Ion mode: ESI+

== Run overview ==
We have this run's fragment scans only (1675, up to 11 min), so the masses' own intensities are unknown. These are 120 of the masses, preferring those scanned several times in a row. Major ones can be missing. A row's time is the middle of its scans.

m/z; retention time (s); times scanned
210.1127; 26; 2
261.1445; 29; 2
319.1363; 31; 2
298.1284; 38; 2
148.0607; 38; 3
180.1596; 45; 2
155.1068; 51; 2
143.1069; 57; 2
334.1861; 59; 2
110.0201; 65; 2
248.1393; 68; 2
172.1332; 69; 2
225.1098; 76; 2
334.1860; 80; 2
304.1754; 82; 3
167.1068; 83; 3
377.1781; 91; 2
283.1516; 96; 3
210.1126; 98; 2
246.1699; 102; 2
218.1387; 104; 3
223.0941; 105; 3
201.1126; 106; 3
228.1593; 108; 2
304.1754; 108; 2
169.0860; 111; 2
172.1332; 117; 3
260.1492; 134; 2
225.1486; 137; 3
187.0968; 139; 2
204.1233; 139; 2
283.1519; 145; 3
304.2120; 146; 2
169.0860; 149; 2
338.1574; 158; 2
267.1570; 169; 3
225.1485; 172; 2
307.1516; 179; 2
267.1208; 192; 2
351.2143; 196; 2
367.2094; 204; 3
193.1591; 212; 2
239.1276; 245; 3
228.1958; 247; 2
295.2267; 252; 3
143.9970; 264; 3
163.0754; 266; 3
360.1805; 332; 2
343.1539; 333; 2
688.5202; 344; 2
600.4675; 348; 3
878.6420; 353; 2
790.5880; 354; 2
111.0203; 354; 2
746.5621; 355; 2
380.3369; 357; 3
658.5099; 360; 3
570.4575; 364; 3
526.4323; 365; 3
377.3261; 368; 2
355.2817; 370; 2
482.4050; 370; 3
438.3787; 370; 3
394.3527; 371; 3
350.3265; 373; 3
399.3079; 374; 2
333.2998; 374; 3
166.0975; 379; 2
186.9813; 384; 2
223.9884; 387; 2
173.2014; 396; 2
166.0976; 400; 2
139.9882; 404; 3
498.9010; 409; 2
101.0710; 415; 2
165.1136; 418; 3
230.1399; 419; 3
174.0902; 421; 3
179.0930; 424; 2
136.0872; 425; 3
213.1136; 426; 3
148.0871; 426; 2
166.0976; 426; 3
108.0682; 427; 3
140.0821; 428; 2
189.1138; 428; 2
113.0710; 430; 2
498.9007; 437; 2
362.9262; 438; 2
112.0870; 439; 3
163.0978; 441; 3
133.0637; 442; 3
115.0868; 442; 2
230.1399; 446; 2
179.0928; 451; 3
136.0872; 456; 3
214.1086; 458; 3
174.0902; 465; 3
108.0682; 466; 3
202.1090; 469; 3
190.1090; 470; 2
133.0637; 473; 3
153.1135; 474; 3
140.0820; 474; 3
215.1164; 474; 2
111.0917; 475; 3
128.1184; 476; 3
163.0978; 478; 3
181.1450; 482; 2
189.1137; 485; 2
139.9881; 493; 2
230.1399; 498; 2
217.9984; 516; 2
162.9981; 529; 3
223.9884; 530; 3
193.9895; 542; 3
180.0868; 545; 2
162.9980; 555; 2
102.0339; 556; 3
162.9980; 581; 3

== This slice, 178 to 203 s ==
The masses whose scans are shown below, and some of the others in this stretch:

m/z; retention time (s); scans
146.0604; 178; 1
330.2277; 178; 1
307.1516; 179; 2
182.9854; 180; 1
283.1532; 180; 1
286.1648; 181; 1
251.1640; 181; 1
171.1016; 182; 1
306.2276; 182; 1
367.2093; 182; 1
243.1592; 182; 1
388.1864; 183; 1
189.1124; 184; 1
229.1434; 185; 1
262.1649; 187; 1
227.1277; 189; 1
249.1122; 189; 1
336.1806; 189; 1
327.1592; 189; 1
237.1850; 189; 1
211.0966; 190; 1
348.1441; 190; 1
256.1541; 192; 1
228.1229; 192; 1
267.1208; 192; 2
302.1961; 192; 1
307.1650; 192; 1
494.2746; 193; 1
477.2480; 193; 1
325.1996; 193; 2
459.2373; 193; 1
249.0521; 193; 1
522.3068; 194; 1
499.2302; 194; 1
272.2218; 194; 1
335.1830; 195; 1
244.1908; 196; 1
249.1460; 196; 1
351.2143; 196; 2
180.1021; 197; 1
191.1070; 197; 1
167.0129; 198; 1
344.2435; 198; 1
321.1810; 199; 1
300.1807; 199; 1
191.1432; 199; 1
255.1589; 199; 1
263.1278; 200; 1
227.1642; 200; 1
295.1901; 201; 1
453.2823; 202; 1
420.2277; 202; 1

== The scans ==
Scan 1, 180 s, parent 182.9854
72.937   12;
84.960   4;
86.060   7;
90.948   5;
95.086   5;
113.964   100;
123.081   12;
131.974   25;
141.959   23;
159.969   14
Likely inorganic or metal-containing ion. (p = 0.80)

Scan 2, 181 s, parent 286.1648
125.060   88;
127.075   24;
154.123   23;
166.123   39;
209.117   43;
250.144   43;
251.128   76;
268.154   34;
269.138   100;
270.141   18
Composition C14H24NO5+; not identified further. (p = 1.00).
Annotated peaks:
- m/z 125.060 C7H9O2+
- m/z 127.075 C7H11O2+
- m/z 154.123 C9H16NO+
- m/z 166.123 C10H16NO+
- m/z 209.117 C12H17O3+ (C2H7NO2 lost)
- m/z 250.144 C14H20NO3+ (2 H2O lost)
- m/z 251.128 C14H19O4+ (H2O + NH3 lost)
- m/z 268.154 C14H22NO4+ (H2O lost)
- m/z 269.138 C14H21O5+ (NH3 lost)

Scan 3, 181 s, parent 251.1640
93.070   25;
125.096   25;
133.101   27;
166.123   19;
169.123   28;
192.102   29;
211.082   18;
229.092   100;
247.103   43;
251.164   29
Likely formula C15H22O3 ([M+H]+, ion C15H23O3+). (p = 0.86).
Annotated peaks:
- m/z 93.070 C7H9+
- m/z 125.096 C8H13O+
- m/z 133.101 C10H13+
- m/z 169.123 C10H17O2+ (C5H6O lost)
- m/z 251.164 C15H23O3+ precursor

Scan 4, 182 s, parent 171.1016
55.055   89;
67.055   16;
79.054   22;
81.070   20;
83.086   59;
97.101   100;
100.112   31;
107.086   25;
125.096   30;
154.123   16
Composition C9H15O3+; not identified further. (p = 1.00). Likely class: Lactones.
Annotated peaks:
- m/z 55.055 C4H7+
- m/z 67.055 C5H7+
- m/z 79.054 C6H7+ (C3H8O3 lost)
- m/z 81.070 C6H9+ (C3H6O3 lost)
- m/z 83.086 C6H11+ (C3H4O3 lost)
- m/z 97.101 C7H13+ (C2H2O3 lost)
- m/z 107.086 C8H11+ (CH2O2 + H2O lost)
- m/z 125.096 C8H13O+ (CH2O2 lost)

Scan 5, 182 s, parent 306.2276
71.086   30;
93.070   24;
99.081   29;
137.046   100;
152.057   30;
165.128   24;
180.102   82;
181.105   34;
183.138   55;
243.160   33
Composition C15H32NO5+; not identified further. Another ion of the same compound would help confirm this. (p = 0.92).
Annotated peaks:
- m/z 71.086 C5H11+
- m/z 93.070 C7H9+
- m/z 99.081 C6H11O+
- m/z 165.128 C11H17O+
- m/z 243.160 C13H23O4+

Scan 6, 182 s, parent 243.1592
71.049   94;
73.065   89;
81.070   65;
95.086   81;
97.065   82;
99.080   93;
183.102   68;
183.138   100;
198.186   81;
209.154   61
Likely formula C13H22O4 ([M+H]+, ion C13H23O4+). (p = 0.87).
Annotated peaks:
- m/z 71.049 C4H7O+
- m/z 73.065 C4H9O+
- m/z 81.070 C6H9+
- m/z 95.086 C7H11+
- m/z 97.065 C6H9O+
- m/z 99.080 C6H11O+
- m/z 183.102 C10H15O3+ (C3H8O lost)
- m/z 183.138 C11H19O2+ (C2H4O2 lost)

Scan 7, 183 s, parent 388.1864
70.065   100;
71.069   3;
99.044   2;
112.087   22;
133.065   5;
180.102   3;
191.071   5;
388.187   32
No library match. Tentative formulas, best first: C20H26N3O5+, score 0.70. If right, neutral C20H25N3O5, [M+H]+. If C20H26N3O5+: assigned ions: 191.071 C11H11O3+, 133.065 C9H9O+, 112.087 C5H10N3+, 70.065 C4H8N+.

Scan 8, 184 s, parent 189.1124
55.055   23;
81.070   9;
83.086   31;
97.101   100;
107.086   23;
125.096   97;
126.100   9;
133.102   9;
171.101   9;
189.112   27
Azelaic acid, C9H16O4, [M+H]+, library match (level 2). SMILES O=C(O)CCCCCCCC(=O)O Regioisomers cannot be ruled out by MS2.
Annotated peaks:
- m/z 55.055 C4H7+
- m/z 81.070 C6H9+
- m/z 83.086 C6H11+
- m/z 97.101 C7H13+ (C2H4O4 lost)
- m/z 107.086 C8H11+
- m/z 125.096 C8H13O+ (CH2O2 + H2O lost)
- m/z 171.101 C9H15O3+ (H2O lost)
- m/z 189.112 C9H17O4+ precursor

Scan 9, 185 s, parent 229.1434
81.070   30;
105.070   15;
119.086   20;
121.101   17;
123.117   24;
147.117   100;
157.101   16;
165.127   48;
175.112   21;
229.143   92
C12H20O4, [M+H]+: FA 12:2;O2 or an isomer (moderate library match). The places of the oxygens and of any double bond are not determined.
Annotated peaks:
- m/z 81.070 C6H9+
- m/z 105.070 C8H9+
- m/z 119.086 C9H11+
- m/z 121.101 C9H13+
- m/z 123.117 C9H15+
- m/z 147.117 C11H15+
- m/z 157.101 C12H13+
- m/z 165.127 C11H17O+ (CH2O2 + H2O lost)
- m/z 175.112 C12H15O+ (3 H2O lost)
- m/z 229.143 C12H21O4+ precursor

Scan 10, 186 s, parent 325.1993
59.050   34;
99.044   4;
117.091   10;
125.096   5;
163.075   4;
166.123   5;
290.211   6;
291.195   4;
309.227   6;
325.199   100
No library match. Formula: undetermined. Small ions: 166.123 C10H16NO+, 125.096 C8H13O+, 117.091 C6H13O2+, 99.044 C5H7O2+, 59.050 C3H7O+.

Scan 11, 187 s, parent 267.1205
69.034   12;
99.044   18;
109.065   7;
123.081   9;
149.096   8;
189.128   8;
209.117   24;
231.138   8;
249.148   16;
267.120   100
Likely formula C12H20O5 ([M+Na]+, ion C12H20NaO5+). (p = 0.85).
Annotated peaks:
- m/z 69.034 C4H5O+
- m/z 99.044 C5H7O2+
- m/z 109.065 C7H9O+
- m/z 123.081 C8H11O+
- m/z 149.096 C10H13O+
- m/z 209.117 C12H17O3+
- m/z 267.120 C12H20NaO5+ precursor

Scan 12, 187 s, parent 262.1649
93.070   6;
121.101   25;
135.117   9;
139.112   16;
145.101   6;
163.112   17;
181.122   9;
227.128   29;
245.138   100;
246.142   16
Appears at about the same time as scan 11, and together they fit one molecule, C12H20O5, as [M+Na]+ there and [M+NH4]+ here. That would make the ion C12H24NO5+.
Annotated peaks:
- m/z 93.070 C7H9+
- m/z 121.101 C9H13+
- m/z 135.117 C10H15+
- m/z 139.112 C9H15O+
- m/z 145.101 C11H13+
- m/z 163.112 C11H15O+
- m/z 181.122 C11H17O2+
- m/z 227.128 C12H19O4+ (H2O + NH3 lost)
- m/z 245.138 C12H21O5+ (NH3 lost)

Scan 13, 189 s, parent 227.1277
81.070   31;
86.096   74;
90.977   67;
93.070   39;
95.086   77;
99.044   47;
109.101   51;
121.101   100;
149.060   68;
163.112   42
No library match. Formula: undetermined. Mass differences fit CH2O2 + H2O to 163.112, C5H8O4 to 95.086, C6H10O4 to 81.070. Small ions: 163.112 C11H15O+, 121.101 C9H13+, 109.101 C8H13+, 99.044 C5H7O2+, 95.086 C7H11+, 93.070 C7H9+, 86.096 C5H12N+, 81.070 C6H9+.

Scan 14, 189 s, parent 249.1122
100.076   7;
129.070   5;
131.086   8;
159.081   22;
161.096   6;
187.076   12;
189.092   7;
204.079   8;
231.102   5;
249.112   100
Composition C14H17O4+; not identified further. (p = 1.00).
Annotated peaks:
- m/z 129.070 C10H9+
- m/z 131.086 C10H11+
- m/z 159.081 C11H11O+ (C3H6O3 lost)
- m/z 161.096 C11H13O+ (C3H4O3 lost)
- m/z 187.076 C12H11O2+ (C2H6O2 lost)
- m/z 189.092 C12H13O2+ (C2H4O2 lost)
- m/z 204.079 C12H12O3+•
- m/z 231.102 C14H15O3+ (H2O lost)
- m/z 249.112 C14H17O4+ precursor

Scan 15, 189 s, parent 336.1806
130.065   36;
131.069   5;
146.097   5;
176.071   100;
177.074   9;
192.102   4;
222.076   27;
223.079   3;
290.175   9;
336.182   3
Likely formula C18H25NO5 ([M+H]+, ion C18H26NO5+). (p = 0.99).
Annotated peaks:
- m/z 130.065 C9H8N+
- m/z 146.097 C10H12N+
- m/z 176.071 C10H10NO2+
- m/z 192.102 C11H14NO2+
- m/z 222.076 C11H12NO4+
- m/z 290.175 C17H24NO3+ (CH2O2 lost)
- m/z 336.182 C18H26NO5+ precursor
Possible structures for C18H25NO5 [M+H]+ (probability):
- 17% CCCCCC(=O)CC(NC(Cc1ccccc1)C(=O)O)C(=O)O (in silico)
- 83% not listed

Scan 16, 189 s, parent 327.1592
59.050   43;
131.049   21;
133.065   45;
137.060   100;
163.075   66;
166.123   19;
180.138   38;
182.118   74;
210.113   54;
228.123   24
Composition C20H23O4+; not identified further. (p = 0.98).
Annotated peaks:
- m/z 59.050 C3H7O+
- m/z 131.049 C9H7O+
- m/z 133.065 C9H9O+
- m/z 137.060 C8H9O2+
- m/z 163.075 C10H11O2+

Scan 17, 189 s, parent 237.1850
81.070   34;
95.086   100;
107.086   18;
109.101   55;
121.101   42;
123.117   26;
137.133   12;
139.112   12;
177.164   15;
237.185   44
Likely formula C15H24O2 ([M+H]+, ion C15H25O2+). (p = 0.85).
Annotated peaks:
- m/z 81.070 C6H9+
- m/z 95.086 C7H11+
- m/z 107.086 C8H11+
- m/z 109.101 C8H13+
- m/z 121.101 C9H13+
- m/z 123.117 C9H15+
- m/z 137.133 C10H17+
- m/z 139.112 C9H15O+ (C6H10O lost)
- m/z 177.164 C13H21+ (C2H4O2 lost)
- m/z 237.185 C15H25O2+ precursor

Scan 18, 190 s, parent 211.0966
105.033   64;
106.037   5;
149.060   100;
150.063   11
Likely formula C11H14O4 ([M+H]+, ion C11H15O4+). (p = 1.00).
Annotated peaks:
- m/z 105.033 C7H5O+
- m/z 149.060 C9H9O2+ (C2H6O2 lost)
Possible structures for C11H14O4 [M+H]+ (probability):
- 54% 2-(2-Hydroxyethoxy)ethyl benzoate, O=C(OCCOCCO)c1ccccc1
- 46% not listed

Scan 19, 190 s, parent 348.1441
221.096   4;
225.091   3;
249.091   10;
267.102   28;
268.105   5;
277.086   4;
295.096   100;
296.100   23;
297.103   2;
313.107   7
Composition C18H22NO6+; not identified further. (p = 0.99).
Annotated peaks:
- m/z 221.096 C16H13O+
- m/z 249.091 C17H13O2+
- m/z 267.102 C17H15O3+
- m/z 295.096 C18H15O4+ (2 H2O + NH3 lost)
- m/z 313.107 C18H17O5+ (H2O + NH3 lost)

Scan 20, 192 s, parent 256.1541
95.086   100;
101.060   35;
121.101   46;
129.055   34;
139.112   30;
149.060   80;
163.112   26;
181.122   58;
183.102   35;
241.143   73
Likely formula C13H18O4 ([M+NH4]+, ion C13H22NO4+). (p = 0.73).
Annotated peaks:
- m/z 95.086 C7H11+
- m/z 101.060 C5H9O2+
- m/z 121.101 C9H13+
- m/z 129.055 C6H9O3+
- m/z 139.112 C9H15O+
- m/z 163.112 C11H15O+ (C2H7NO3 lost)
- m/z 181.122 C11H17O2+ (C2H5NO2 lost)
- m/z 183.102 C10H15O3+ (C3H7NO lost)

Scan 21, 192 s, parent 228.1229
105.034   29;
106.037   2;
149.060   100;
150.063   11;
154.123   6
Likely 2-(2-Hydroxyethoxy)ethyl benzoate, O=C(OCCOCCO)c1ccccc1 (C11H14O4, [M+NH4]+). (p = 0.82). Likely class: Benzene and substituted derivatives.
Annotated peaks:
- m/z 105.034 C7H5O+ benzoyl
- m/z 149.060 C9H9O2+ (piece *CCOC(=O)c1ccccc1)
- m/z 154.123 C9H16NO+ (C2H2O3 lost)
Possible structures for C11H14O4 [M+NH4]+ (probability):
- 82% 2-(2-Hydroxyethoxy)ethyl benzoate, O=C(OCCOCCO)c1ccccc1
- 18% not listed

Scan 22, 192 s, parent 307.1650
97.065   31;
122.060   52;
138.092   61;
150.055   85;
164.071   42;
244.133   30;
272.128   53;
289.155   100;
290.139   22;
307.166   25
Composition C16H23N2O4+; not identified further. (p = 0.98).
Annotated peaks:
- m/z 97.065 C6H9O+
- m/z 122.060 C7H8NO+
- m/z 138.092 C8H12NO+
- m/z 150.055 C8H8NO2+
- m/z 164.071 C9H10NO2+
- m/z 244.133 C15H18NO2+ (CH5NO2 lost)
- m/z 272.128 C16H18NO3+ (H2O + NH3 lost)
- m/z 289.155 C16H21N2O3+ (H2O lost)
- m/z 290.139 C16H20NO4+ (NH3 lost)
- m/z 307.166 C16H23N2O4+ precursor

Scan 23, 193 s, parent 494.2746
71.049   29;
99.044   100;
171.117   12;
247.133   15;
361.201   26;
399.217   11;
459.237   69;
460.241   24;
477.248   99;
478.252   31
Likely formula C26H36O8 ([M+NH4]+, ion C26H40NO8+). (p = 0.99).
Annotated peaks:
- m/z 71.049 C4H7O+
- m/z 99.044 C5H7O2+
- m/z 171.117 C13H15+
- m/z 247.133 C15H19O3+
- m/z 361.201 C21H29O5+
- m/z 399.217 C24H31O5+
- m/z 459.237 C26H35O7+ (H2O + NH3 lost)
- m/z 477.248 C26H37O8+ (NH3 lost)

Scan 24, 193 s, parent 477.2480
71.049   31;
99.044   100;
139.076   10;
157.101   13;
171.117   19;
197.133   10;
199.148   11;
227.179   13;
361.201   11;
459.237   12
Elutes with scan 23, and the two masses fit one molecule, C26H36O8, as [M+NH4]+ there and [M+H]+ here. So this ion is probably C26H37O8+.
Annotated peaks:
- m/z 71.049 C4H7O+
- m/z 99.044 C5H7O2+
- m/z 139.076 C8H11O2+
- m/z 157.101 C12H13+
- m/z 171.117 C13H15+
- m/z 197.133 C15H17+
- m/z 199.148 C15H19+
- m/z 227.179 C17H23+
- m/z 361.201 C21H29O5+
- m/z 459.237 C26H35O7+ (H2O lost)

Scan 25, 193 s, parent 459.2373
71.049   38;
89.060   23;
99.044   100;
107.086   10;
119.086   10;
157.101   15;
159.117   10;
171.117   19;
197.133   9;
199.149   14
Appears at about the same time as scan 23, and together they fit one molecule, C26H36O8, as [M+NH4]+ there and [M+H-H2O]+ here. That would make the ion C26H35O7+.
Annotated peaks:
- m/z 71.049 C4H7O+
- m/z 99.044 C5H7O2+
- m/z 107.086 C8H11+
- m/z 119.086 C9H11+
- m/z 157.101 C12H13+
- m/z 159.117 C12H15+
- m/z 171.117 C13H15+
- m/z 197.133 C15H17+
- m/z 199.149 C15H19+

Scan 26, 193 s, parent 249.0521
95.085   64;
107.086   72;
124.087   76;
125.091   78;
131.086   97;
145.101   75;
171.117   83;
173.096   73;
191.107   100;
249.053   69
Elutes with scan 21, and together they fit one molecule, C11H14O4, as [M+NH4]+ there and [M+K]+ here. The ion is then C11H14KO4+.

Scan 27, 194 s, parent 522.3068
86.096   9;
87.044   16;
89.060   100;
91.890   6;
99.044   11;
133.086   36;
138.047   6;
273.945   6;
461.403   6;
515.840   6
Best ion formula, uncertain: C28H44NO8+. Another ion of the same compound would help confirm this. (p = 0.59).
Annotated peaks:
- m/z 86.096 C5H12N+
- m/z 87.044 C4H7O2+
- m/z 99.044 C5H7O2+

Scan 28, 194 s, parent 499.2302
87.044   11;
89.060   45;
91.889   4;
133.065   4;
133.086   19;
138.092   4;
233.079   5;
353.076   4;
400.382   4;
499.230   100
Appears at about the same time as scan 23, and the two masses fit one molecule, C26H36O8, as [M+NH4]+ there and [M+Na]+ here. That would make the ion C26H36NaO8+.
Annotated peaks:
- m/z 87.044 C4H7O2+
- m/z 89.060 C4H9O2+
- m/z 133.065 C9H9O+
- m/z 133.086 C6H13O3+
- m/z 233.079 C11H14NaO4+
- m/z 499.230 C26H36NaO8+ precursor

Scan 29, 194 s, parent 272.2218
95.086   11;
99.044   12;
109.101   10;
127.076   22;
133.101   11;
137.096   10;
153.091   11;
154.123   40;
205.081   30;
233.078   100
Composition C15H30NO3+; not identified further. A better scan would help confirm this. Much of the strong signal is not assigned to this ion.

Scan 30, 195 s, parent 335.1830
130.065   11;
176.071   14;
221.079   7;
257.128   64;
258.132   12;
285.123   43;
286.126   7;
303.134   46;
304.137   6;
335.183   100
Composition C17H28NaO5+; not identified further. Another ion of the same compound would help confirm this. Much of the strong signal is not assigned to this ion.

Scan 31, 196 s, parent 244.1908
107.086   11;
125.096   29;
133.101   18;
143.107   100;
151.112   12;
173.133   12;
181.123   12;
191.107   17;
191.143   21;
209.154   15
Likely formula C13H22O3 ([M+NH4]+, ion C13H26NO3+). (p = 0.95).
Annotated peaks:
- m/z 107.086 C8H11+
- m/z 125.096 C8H13O+
- m/z 133.101 C10H13+
- m/z 143.107 C8H15O2+
- m/z 151.112 C10H15O+
- m/z 173.133 C13H17+
- m/z 181.123 C11H17O2+
- m/z 191.143 C13H19O+ (2 H2O + NH3 lost)
- m/z 209.154 C13H21O2+ (H2O + NH3 lost)

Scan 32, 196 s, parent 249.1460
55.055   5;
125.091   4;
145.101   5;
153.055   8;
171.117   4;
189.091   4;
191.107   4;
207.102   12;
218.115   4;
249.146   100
Appears at about the same time as scan 31, and the two masses fit one molecule, C13H22O3, as [M+NH4]+ there and [M+Na]+ here. That would make the ion C13H22NaO3+.
Annotated peaks:
- m/z 55.055 C4H7+
- m/z 145.101 C11H13+
- m/z 171.117 C13H15+
- m/z 249.146 C13H22NaO3+ precursor

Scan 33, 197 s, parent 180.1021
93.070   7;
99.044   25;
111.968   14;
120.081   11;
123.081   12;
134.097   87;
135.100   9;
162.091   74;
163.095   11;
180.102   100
Likely formula C10H13NO2 ([M+H]+, ion C10H14NO2+). (p = 0.83).
Annotated peaks:
- m/z 93.070 C7H9+ (C3H5NO2 lost)
- m/z 99.044 C5H7O2+ (C5H7N lost)
- m/z 120.081 C8H10N+ (C2H4O2 lost)
- m/z 123.081 C8H11O+ (C2H3NO lost)
- m/z 134.097 C9H12N+ (CH2O2 lost)
- m/z 162.091 C10H12NO+ (H2O lost)
- m/z 180.102 C10H14NO2+ precursor

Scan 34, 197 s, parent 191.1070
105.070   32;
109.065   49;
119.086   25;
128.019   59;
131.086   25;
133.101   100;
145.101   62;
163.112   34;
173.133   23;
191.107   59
Composition C12H15O2+; not identified further. (p = 1.00).
Annotated peaks:
- m/z 105.070 C8H9+ (C4H6O2 lost)
- m/z 109.065 C7H9O+ (C5H6O lost)
- m/z 119.086 C9H11+ (C3H4O2 lost)
- m/z 131.086 C10H11+ (C2H4O2 lost)
- m/z 133.101 C10H13+ (C2H2O2 lost)
- m/z 145.101 C11H13+ (CH2O2 lost)
- m/z 163.112 C11H15O+ (CO lost)
- m/z 191.107 C12H15O2+ precursor

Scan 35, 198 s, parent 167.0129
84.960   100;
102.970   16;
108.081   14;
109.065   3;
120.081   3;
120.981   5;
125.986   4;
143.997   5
Likely inorganic or metal-containing ion. (p = 0.80)

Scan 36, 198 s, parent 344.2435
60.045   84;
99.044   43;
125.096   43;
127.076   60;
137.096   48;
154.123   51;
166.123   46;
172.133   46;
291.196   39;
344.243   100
Composition C18H34NO5+; not identified further. A better scan would help confirm this. (p = 0.91).
Annotated peaks:
- m/z 60.045 C2H6NO+
- m/z 99.044 C5H7O2+
- m/z 125.096 C8H13O+
- m/z 127.076 C7H11O2+
- m/z 137.096 C9H13O+
- m/z 154.123 C9H16NO+
- m/z 166.123 C10H16NO+
- m/z 172.133 C9H18NO2+
- m/z 291.196 C18H27O3+ (2 H2O + NH3 lost)
- m/z 344.243 C18H34NO5+ precursor

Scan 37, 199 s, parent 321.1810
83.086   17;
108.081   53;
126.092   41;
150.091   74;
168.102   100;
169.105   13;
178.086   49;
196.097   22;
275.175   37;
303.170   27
Likely formula C17H24N2O4 ([M+H]+, ion C17H25N2O4+). (p = 0.92).
Annotated peaks:
- m/z 83.086 C6H11+
- m/z 108.081 C7H10N+
- m/z 126.092 C7H12NO+
- m/z 150.091 C9H12NO+
- m/z 168.102 C9H14NO2+
- m/z 178.086 C10H12NO2+
- m/z 196.097 C10H14NO3+
- m/z 275.175 C16H23N2O2+ (CH2O2 lost)
- m/z 303.170 C17H23N2O3+ (H2O lost)

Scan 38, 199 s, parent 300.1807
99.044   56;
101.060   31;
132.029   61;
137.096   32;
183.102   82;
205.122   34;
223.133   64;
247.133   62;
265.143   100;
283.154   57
Composition C15H26NO5+; not identified further. (p = 1.00).
Annotated peaks:
- m/z 99.044 C5H7O2+
- m/z 101.060 C5H9O2+
- m/z 137.096 C9H13O+
- m/z 183.102 C10H15O3+
- m/z 205.122 C13H17O2+
- m/z 223.133 C13H19O3+ (C2H7NO2 lost)
- m/z 247.133 C15H19O3+ (2 H2O + NH3 lost)
- m/z 265.143 C15H21O4+ (H2O + NH3 lost)
- m/z 283.154 C15H23O5+ (NH3 lost)

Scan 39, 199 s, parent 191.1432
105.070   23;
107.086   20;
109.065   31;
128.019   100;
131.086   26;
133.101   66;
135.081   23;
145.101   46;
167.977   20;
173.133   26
Elutes with scan 31, and together they fit one molecule, C13H22O3, as [M+NH4]+ there and [M+H-2H2O]+ here. That would make the ion C13H19O+.
Annotated peaks:
- m/z 105.070 C8H9+ (C5H10O lost)
- m/z 107.086 C8H11+ (C5H8O lost)
- m/z 109.065 C7H9O+ (C6H10 lost)
- m/z 131.086 C10H11+ (C3H8O lost)
- m/z 133.101 C10H13+ (C3H6O lost)
- m/z 135.081 C9H11O+ (C4H8 lost)
- m/z 145.101 C11H13+ (C2H6O lost)
- m/z 173.133 C13H17+ (H2O lost)

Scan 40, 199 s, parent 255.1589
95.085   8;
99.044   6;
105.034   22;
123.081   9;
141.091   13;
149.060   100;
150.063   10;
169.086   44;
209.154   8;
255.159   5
Likely formula C14H22O4 ([M+H]+, ion C14H23O4+). Much of the strong signal is not assigned to this ion.

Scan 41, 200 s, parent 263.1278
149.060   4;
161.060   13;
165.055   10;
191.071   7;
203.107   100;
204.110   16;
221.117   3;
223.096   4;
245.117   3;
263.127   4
Composition C15H19O4+; not identified further. (p = 1.00).
Annotated peaks:
- m/z 149.060 C9H9O2+
- m/z 161.060 C10H9O2+
- m/z 165.055 C9H9O3+ (C6H10O lost)
- m/z 191.071 C11H11O3+ (C4H8O lost)
- m/z 203.107 C13H15O2+ (C2H4O2 lost)
- m/z 263.127 C15H19O4+ precursor

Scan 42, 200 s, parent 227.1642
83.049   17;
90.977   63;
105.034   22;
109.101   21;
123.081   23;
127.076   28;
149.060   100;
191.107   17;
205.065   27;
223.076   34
Likely formula C13H22O3 ([M+H]+, ion C13H23O3+). Much of the strong signal is not assigned to this ion.

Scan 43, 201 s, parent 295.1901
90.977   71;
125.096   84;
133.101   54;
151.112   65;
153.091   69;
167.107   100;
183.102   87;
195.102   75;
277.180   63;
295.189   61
Composition C17H27O4+; not identified further. (p = 0.99).
Annotated peaks:
- m/z 125.096 C8H13O+
- m/z 133.101 C10H13+
- m/z 151.112 C10H15O+
- m/z 153.091 C9H13O2+
- m/z 167.107 C10H15O2+
- m/z 183.102 C10H15O3+
- m/z 195.102 C11H15O3+
- m/z 277.180 C17H25O3+ (H2O lost)
- m/z 295.189 C17H27O4+ precursor

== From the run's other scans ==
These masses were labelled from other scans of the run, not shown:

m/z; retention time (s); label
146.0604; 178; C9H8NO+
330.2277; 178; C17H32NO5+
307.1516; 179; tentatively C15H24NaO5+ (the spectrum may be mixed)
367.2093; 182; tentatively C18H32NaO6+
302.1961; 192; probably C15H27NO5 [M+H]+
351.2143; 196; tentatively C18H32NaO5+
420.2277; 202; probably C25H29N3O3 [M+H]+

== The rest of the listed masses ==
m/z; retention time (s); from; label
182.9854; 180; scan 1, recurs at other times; probably an inorganic or metal-containing ion (perhaps background, or a peak's tail)
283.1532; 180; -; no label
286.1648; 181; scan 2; C14H24NO5+
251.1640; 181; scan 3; probably C15H22O3 [M+H]+
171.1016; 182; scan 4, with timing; probably [M+H-H2O]+ of the molecule that gives 189.1124 (putatively Azelaic acid)
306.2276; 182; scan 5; probably C15H32NO5+
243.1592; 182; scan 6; probably C13H22O4 [M+H]+
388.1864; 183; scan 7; no label
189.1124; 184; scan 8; putatively Azelaic acid, C9H16O4 [M+H]+
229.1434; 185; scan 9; tentatively FA 12:2;O2 or an isomer, C12H20O4 [M+H]+
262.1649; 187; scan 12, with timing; probably [M+NH4]+ of the molecule that gives 267.1208 (C12H20O5)
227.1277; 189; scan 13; no label
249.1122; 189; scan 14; C14H17O4+
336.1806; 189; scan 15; probably C18H25NO5 [M+H]+
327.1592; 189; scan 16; C20H23O4+
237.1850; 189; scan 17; probably C15H24O2 [M+H]+
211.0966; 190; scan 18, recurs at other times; probably C11H14O4 [M+H]+ (perhaps background, or a peak's tail)
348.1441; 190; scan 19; C18H22NO6+
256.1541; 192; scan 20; probably C13H18O4 [M+NH4]+
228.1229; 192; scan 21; likely 2-(2-Hydroxyethoxy)ethyl benzoate, C11H14O4 [M+NH4]+, usually a lab contaminant
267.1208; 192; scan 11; probably C12H20O5 [M+Na]+
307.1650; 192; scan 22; C16H23N2O4+
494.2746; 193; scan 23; probably C26H36O8 [M+NH4]+
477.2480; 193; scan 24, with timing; probably [M+H]+ of the molecule that gives 494.2746 (C26H36O8)
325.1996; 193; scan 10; no label
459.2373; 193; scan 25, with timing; probably [M+H-H2O]+ of the molecule that gives 494.2746 (C26H36O8)
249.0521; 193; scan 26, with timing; probably [M+K]+ of the molecule that gives 228.1229 (likely 2-(2-Hydroxyethoxy)ethyl benzoate), usually a lab contaminant
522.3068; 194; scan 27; tentatively C28H44NO8+
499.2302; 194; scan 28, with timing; probably [M+Na]+ of the molecule that gives 494.2746 (C26H36O8)
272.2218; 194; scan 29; probably C15H30NO3+ (the spectrum may be mixed)
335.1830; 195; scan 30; probably C17H28NaO5+ (the spectrum may be mixed)
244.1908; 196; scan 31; probably C13H22O3 [M+NH4]+
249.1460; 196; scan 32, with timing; probably [M+Na]+ of the molecule that gives 227.1642 (C13H22O3)
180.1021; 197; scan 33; probably C10H13NO2 [M+H]+
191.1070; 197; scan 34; C12H15O2+
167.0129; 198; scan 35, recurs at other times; probably an inorganic or metal-containing ion (perhaps background, or a peak's tail)
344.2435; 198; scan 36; probably C18H34NO5+
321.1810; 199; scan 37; probably C17H24N2O4 [M+H]+
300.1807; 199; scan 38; C15H26NO5+
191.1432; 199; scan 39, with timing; probably [M+H-2H2O]+ of the molecule that gives 227.1642 (C13H22O3)
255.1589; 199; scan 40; probably C14H22O4 [M+H]+ (the spectrum may be mixed)
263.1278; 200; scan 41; C15H19O4+
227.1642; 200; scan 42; probably C13H22O3 [M+H]+ (the spectrum may be mixed)
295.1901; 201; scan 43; C17H27O4+
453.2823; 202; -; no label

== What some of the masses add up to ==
- At 184 s, 2 masses probably come from one molecule, putatively Azelaic acid (C9H16O4): 189.1124 [M+H]+ and 171.1016 [M+H-H2O]+.
- At 192 s, 2 masses probably come from one molecule, likely 2-(2-Hydroxyethoxy)ethyl benzoate (C11H14O4), usually a lab contaminant: 228.1229 [M+NH4]+ and 249.0521 [M+K]+.
- At 192 s, 2 masses probably come from one molecule, C12H20O5: 267.1208 [M+Na]+ and 262.1649 [M+NH4]+.
- At 193 s, 4 masses probably come from one molecule, C26H36O8: 494.2746 [M+NH4]+, 477.2480 [M+H]+, 499.2302 [M+Na]+ and 459.2373 [M+H-H2O]+.
- At 200 s, 3 masses probably come from one molecule, C13H22O3: 227.1642 [M+H]+, 249.1460 [M+Na]+ and 191.1432 [M+H-2H2O]+.